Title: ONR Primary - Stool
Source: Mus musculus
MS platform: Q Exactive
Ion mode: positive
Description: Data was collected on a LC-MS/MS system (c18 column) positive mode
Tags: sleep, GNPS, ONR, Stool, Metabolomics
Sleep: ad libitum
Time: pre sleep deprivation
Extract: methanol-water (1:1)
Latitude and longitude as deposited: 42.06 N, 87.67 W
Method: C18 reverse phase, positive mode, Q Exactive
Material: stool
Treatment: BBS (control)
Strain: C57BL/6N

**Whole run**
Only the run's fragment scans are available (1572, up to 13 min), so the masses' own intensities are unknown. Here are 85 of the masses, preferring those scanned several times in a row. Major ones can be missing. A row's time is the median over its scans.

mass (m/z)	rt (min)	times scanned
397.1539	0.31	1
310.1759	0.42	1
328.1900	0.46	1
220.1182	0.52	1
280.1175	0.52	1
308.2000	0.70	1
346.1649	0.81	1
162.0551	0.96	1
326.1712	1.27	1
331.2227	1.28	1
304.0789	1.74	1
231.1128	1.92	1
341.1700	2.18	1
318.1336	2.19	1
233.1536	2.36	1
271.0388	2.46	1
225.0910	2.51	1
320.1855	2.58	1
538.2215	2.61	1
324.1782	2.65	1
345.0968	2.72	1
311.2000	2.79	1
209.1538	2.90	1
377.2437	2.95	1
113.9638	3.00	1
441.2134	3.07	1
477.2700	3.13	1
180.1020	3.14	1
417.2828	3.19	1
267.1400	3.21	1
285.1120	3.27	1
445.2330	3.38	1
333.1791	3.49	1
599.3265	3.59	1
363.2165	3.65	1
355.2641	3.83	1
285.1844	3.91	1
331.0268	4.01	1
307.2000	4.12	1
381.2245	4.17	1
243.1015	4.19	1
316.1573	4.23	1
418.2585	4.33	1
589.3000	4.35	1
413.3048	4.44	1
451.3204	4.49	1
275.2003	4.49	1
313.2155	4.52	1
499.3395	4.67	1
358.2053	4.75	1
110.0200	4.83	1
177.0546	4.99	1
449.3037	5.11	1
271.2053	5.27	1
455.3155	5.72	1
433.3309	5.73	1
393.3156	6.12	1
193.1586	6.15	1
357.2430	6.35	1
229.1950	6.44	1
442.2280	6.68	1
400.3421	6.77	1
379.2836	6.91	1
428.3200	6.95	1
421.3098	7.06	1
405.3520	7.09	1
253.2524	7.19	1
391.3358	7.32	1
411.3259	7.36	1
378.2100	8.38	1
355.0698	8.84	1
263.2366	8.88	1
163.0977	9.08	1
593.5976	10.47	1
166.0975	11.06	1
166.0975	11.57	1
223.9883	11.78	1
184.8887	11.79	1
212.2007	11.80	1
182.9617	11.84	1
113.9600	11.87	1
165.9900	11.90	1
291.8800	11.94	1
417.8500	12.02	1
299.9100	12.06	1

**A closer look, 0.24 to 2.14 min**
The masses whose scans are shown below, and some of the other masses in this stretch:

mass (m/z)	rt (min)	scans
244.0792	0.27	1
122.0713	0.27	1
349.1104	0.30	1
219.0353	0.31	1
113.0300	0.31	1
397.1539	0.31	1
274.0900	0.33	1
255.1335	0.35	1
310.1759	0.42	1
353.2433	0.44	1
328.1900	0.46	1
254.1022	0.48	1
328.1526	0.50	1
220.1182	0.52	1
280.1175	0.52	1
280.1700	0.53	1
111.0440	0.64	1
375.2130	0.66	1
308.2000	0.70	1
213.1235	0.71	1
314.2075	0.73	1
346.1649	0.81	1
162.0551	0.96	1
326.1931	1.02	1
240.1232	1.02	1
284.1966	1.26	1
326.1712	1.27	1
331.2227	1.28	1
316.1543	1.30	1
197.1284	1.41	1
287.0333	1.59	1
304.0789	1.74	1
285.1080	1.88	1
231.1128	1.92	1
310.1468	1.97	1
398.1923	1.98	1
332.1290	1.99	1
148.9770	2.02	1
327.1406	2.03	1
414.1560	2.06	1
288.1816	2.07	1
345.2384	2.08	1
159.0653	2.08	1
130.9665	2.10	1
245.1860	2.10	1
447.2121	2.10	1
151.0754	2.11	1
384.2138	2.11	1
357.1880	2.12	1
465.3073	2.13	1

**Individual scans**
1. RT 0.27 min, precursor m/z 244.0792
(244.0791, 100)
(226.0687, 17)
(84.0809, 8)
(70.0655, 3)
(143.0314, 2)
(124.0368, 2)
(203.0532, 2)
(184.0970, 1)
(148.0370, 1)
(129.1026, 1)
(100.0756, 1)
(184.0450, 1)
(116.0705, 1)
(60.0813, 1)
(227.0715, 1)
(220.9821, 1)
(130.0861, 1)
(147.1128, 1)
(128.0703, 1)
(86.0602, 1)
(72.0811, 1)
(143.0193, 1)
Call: Likely formula C8H15NO6 ([M+Na]+, ion C8H15NNaO6+).
Peak formulas, by exact mass:
- 60.0813: C3H10N+
- 70.0655: C4H8N+
- 84.0809: C5H10N+
- 100.0756: C5H10NO+
- 116.0705: C5H10NO2+
- 124.0368: C4H7NNaO2+
- 130.0861: C6H12NO2+
- 143.0314: C4H8NaO4+
- 203.0532: C6H12NaO6+
- 226.0687: C8H13NNaO5+
- 244.0791: C8H15NNaO6+ (precursor)
Candidates for C8H15NO6 [M+Na]+, with the chance of each:
- N-acetylglucosamine, CC(=O)NC1C(O)OC(CO)C(O)C1O: 11%
- N-Acetyl-D-Mannosamine, CC(=O)NC(C=O)C(O)C(O)C(O)CO: 7%
- CN(C=O)C1C(O)OC(CO)C(O)C1O: 4%
- none of these: 78%

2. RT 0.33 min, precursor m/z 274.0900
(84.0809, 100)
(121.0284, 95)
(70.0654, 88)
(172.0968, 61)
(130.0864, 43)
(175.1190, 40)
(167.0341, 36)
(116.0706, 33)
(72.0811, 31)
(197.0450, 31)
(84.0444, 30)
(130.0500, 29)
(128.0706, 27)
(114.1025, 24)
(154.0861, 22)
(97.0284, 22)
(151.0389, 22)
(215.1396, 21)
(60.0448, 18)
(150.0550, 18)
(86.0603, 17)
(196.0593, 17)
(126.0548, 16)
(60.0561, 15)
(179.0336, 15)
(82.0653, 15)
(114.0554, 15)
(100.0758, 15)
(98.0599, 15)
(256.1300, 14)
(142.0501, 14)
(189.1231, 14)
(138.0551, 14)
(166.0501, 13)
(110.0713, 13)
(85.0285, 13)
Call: The ion is C9H17NNaO7+. This ion alone may not settle the call.
Peak formulas, by exact mass:
- 60.0448: C2H6NO+
- 70.0654: C4H8N+
- 72.0811: C4H10N+
- 82.0653: C5H8N+
- 84.0444: C4H6NO+
- 84.0809: C5H10N+
- 85.0285: C4H5O2+
- 86.0603: C4H8NO+
- 97.0284: C5H5O2+
- 98.0599: C5H8NO+
- 100.0758: C5H10NO+
- 114.0554: C5H8NO2+
- 116.0706: C5H10NO2+
- 121.0284: C7H5O2+
- 126.0548: C6H8NO2+
- 128.0706: C6H10NO2+
- 130.0500: C5H8NO3+
- 130.0864: C6H12NO2+
- 138.0551: C7H8NO2+
- 142.0501: C6H8NO3+
- 150.0550: C8H8NO2+
- 151.0389: C8H7O3+
- 154.0861: C8H12NO2+
- 166.0501: C8H8NO3+
- 167.0341: C8H7O4+
- 172.0968: C8H14NO3+
- 179.0336: C9H7O4+
- 197.0450: C9H9O5+

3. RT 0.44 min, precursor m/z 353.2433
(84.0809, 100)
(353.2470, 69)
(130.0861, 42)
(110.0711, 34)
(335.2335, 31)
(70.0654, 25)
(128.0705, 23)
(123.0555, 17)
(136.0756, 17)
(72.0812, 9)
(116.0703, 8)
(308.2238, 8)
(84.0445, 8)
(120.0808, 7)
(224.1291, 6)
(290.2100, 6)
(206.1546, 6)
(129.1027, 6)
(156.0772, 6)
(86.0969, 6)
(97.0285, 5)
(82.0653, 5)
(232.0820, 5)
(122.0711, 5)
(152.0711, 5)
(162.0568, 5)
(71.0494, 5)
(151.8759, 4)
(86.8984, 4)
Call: Precursor loses H2O to 335.2335. By mass alone: 136.0756 C8H10NO+, 130.0861 C6H12NO2+, 129.1027 C6H13N2O+, 128.0705 C6H10NO2+, 123.0555 C6H7N2O+, 120.0808 C8H10N+, 116.0703 C5H10NO2+, 110.0711 C5H8N3+, 97.0285 C5H5O2+, 86.0969 C5H12N+, 84.0809 C5H10N+, 84.0445 C4H6NO+, 82.0653 C5H8N+, 72.0812 C4H10N+, 70.0654 C4H8N+.

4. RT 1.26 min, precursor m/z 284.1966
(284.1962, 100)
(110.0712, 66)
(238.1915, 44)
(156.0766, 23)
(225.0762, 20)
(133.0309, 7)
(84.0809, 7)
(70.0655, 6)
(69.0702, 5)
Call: Best ion formula, uncertain: C14H26N3O3+. Class: Carboxylic acids and derivatives.
Peak formulas, by exact mass:
- 69.0702: C5H9+
- 70.0655: C4H8N+
- 84.0809: C5H10N+
- 110.0712: C5H8N3+
- 156.0766: C6H10N3O2+
- 238.1915: C13H24N3O+
- 284.1962: C14H26N3O3+ (precursor)

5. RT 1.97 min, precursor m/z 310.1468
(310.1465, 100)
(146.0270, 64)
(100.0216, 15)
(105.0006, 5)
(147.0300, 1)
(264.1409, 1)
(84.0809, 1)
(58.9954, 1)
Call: Best ion formula, uncertain: C16H24NO3S+. This scan alone may not settle the call.
Peak formulas, by exact mass:
- 100.0216: C4H6NS+
- 105.0006: C3H5O2S+
- 146.0270: C5H8NO2S+
- 310.1465: C16H24NO3S+ (precursor)

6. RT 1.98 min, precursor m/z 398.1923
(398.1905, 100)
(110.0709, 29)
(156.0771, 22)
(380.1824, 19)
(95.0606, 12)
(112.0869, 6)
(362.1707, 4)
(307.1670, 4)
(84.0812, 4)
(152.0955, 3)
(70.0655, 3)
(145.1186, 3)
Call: Likely formula C18H27N3O7 ([M+H]+, ion C18H28N3O7+). This scan alone may not settle the call.
Peak formulas, by exact mass:
- 70.0655: C4H8N+
- 84.0812: C5H10N+
- 95.0606: C5H7N2+
- 110.0709: C5H8N3+
- 112.0869: C5H10N3+
- 156.0771: C6H10N3O2+
- 362.1707: C18H24N3O5+
- 380.1824: C18H26N3O6+
- 398.1905: C18H28N3O7+ (precursor)

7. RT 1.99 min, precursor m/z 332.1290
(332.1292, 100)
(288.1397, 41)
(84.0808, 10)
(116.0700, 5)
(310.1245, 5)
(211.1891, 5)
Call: Best ion formula, uncertain: C16H23NNaO3S+. This ion alone may not settle the call.
Peak formulas, by exact mass:
- 84.0808: C5H10N+
- 116.0700: C5H10NO2+
- 288.1397: C15H23NNaOS+
- 332.1292: C16H23NNaO3S+ (precursor)

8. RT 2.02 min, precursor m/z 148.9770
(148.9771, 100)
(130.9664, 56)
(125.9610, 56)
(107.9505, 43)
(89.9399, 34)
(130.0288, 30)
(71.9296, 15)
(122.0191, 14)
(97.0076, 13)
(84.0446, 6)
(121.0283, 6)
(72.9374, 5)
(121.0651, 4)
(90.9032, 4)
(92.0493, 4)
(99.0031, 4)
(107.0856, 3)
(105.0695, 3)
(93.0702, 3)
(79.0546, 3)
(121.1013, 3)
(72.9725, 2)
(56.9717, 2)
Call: Reads as inorganic or metal-containing ion.

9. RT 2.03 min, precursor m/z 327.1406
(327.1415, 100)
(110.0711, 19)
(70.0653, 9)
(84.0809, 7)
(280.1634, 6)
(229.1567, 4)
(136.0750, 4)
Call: By mass alone: 110.0711 C5H8N3+, 84.0809 C5H10N+, 70.0653 C4H8N+. Ranked ion formulas (unconfirmed): C12H19N6O5+, score 0.11; C15H24ClN4S+, score 0.09.

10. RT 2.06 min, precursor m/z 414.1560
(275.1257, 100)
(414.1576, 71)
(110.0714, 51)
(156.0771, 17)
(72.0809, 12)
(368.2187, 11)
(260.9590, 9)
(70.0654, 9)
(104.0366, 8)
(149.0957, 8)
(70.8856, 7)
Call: By mass alone: 110.0714 C5H8N3+, 72.0809 C4H10N+, 70.0654 C4H8N+. Ranked ion formulas (unconfirmed): C23H20N5O3+, score 0.29.

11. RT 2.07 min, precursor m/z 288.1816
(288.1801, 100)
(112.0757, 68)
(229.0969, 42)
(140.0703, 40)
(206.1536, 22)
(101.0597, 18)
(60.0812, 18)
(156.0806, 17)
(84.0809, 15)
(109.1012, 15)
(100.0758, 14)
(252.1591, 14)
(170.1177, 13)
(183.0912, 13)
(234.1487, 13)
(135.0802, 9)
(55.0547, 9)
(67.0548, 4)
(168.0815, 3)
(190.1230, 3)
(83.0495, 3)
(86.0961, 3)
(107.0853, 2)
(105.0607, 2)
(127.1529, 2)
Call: Best ion formula, uncertain: C14H26NO5+. This scan alone may not settle the call.
Peak formulas, by exact mass:
- 55.0547: C4H7+
- 60.0812: C3H10N+
- 67.0548: C5H7+
- 83.0495: C5H7O+
- 84.0809: C5H10N+
- 100.0758: C5H10NO+
- 101.0597: C5H9O2+
- 109.1012: C8H13+
- 112.0757: C6H10NO+
- 135.0802: C9H11O+
- 140.0703: C7H10NO2+
- 156.0806: C11H10N+
- 170.1177: C9H16NO2+
- 190.1230: C12H16NO+
- 206.1536: C13H20NO+
- 234.1487: C14H20NO2+
- 252.1591: C14H22NO3+
- 288.1801: C14H26NO5+ (precursor)

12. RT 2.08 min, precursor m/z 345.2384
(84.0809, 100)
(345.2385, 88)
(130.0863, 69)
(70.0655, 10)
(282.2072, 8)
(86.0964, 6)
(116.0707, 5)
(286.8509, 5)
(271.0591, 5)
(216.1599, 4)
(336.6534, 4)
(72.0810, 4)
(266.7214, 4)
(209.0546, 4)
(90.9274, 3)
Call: Likely formula C17H32N2O5 ([M+H]+, ion C17H33N2O5+).
Peak formulas, by exact mass:
- 70.0655: C4H8N+
- 72.0810: C4H10N+
- 84.0809: C5H10N+
- 86.0964: C5H12N+
- 116.0707: C5H10NO2+
- 130.0863: C6H12NO2+
- 216.1599: C11H22NO3+
- 282.2072: C16H28NO3+
- 345.2385: C17H33N2O5+ (precursor)
Candidates for C17H32N2O5 [M+H]+, with the chance of each:
- NCCCCC(NC(=O)CCCCCCCCCC(=O)O)C(=O)O (in silico): 15%
- none of these: 85%

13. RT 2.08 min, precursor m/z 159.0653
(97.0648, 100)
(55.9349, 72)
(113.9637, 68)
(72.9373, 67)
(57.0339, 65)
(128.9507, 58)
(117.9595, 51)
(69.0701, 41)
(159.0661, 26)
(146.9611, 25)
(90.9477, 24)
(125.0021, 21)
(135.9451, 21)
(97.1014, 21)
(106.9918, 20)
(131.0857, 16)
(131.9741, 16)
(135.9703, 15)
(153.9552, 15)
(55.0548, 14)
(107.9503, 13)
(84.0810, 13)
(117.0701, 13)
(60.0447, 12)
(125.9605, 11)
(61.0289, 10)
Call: By mass alone: 97.0648 C6H9O+, 69.0701 C5H9+, 61.0289 C2H5O2+, 57.0339 C3H5O+, 55.0548 C4H7+.

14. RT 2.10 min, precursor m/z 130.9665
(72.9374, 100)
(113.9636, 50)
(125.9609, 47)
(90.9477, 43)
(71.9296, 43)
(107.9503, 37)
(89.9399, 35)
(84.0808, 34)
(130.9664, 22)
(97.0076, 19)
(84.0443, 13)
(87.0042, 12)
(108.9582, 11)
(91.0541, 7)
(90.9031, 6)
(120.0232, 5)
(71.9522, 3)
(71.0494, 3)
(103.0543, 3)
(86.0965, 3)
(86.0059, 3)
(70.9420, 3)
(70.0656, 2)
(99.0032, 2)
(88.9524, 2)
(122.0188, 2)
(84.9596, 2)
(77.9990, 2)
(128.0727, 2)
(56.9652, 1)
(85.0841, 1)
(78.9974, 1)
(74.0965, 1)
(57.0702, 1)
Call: Reads as inorganic or metal-containing ion.

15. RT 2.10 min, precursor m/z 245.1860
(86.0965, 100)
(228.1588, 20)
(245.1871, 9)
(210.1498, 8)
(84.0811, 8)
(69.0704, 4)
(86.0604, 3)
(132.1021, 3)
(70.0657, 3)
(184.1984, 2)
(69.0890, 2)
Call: [M+H]+ of C12H24N2O3; a weak lead is H-Leu-Ile-OH, CCC(C)C(NC(=O)C(N)CC(C)C)C(=O)O or something close to it. Class: Carboxylic acids and derivatives. This scan alone may not settle the call.
Peak formulas, by exact mass:
- 69.0704: C5H9+
- 84.0811: C5H10N+
- 86.0965: C5H12N+
- 210.1498: C12H20NO2+
- 228.1588: C12H22NO3+
- 245.1871: C12H25N2O3+ (precursor)

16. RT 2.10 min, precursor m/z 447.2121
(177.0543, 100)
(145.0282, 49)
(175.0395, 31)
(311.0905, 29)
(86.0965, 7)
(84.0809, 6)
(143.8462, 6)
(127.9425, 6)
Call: By mass alone: 86.0965 C5H12N+, 84.0809 C5H10N+.

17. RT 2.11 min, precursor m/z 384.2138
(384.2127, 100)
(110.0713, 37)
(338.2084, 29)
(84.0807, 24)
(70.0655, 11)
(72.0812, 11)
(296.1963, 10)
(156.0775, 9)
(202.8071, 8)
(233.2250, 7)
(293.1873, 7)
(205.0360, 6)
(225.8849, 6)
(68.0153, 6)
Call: Best ion formula, uncertain: C18H30N3O6+. This scan alone may not settle the call.
Peak formulas, by exact mass:
- 70.0655: C4H8N+
- 72.0812: C4H10N+
- 84.0807: C5H10N+
- 110.0713: C5H8N3+
- 156.0775: C6H10N3O2+
- 205.0360: C10H7NO4+•
- 293.1873: C16H25N2O3+
- 296.1963: C15H26N3O3+
- 338.2084: C17H28N3O4+
- 384.2127: C18H30N3O6+ (precursor)

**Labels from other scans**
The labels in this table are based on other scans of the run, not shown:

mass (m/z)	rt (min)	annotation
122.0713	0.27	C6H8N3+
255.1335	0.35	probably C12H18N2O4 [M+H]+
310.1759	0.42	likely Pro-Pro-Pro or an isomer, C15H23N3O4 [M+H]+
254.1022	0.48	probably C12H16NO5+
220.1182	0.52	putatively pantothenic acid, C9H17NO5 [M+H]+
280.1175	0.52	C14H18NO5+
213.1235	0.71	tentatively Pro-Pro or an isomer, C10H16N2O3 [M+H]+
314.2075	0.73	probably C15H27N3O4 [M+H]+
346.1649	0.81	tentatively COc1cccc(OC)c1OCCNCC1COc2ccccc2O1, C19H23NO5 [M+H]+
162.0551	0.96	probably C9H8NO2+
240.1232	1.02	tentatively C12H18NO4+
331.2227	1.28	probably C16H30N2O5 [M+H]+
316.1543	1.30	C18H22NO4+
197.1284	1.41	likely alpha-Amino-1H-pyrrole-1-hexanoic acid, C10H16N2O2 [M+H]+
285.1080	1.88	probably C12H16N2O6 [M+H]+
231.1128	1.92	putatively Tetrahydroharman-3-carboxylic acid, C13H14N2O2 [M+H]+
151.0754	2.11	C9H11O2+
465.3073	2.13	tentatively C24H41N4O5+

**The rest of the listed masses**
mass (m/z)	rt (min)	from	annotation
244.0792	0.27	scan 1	probably C8H15NO6 [M+Na]+
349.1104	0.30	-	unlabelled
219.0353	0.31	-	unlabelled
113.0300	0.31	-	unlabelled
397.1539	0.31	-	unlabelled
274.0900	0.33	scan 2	probably C9H17NNaO7+
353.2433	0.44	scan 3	unlabelled
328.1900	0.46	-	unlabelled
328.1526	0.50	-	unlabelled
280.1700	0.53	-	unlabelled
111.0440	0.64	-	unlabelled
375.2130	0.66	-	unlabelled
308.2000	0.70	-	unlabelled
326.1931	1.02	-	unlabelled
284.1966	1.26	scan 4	tentatively C14H26N3O3+
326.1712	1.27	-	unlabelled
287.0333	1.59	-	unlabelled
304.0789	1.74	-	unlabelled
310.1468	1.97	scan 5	tentatively C16H24NO3S+
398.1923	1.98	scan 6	probably C18H27N3O7 [M+H]+
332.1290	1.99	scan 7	tentatively C16H23NNaO3S+
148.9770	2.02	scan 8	probably an inorganic or metal-containing ion
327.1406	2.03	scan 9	unlabelled
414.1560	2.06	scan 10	unlabelled
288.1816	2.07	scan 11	tentatively C14H26NO5+
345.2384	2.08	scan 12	probably C17H32N2O5 [M+H]+
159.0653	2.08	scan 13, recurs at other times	unlabelled (perhaps background, or a peak's tail)
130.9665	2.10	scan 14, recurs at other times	probably an inorganic or metal-containing ion (perhaps background, or a peak's tail)
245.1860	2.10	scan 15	tentatively H-Leu-Ile-OH or an isomer, C12H24N2O3 [M+H]+
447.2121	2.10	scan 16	unlabelled
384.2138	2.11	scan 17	tentatively C18H30N3O6+
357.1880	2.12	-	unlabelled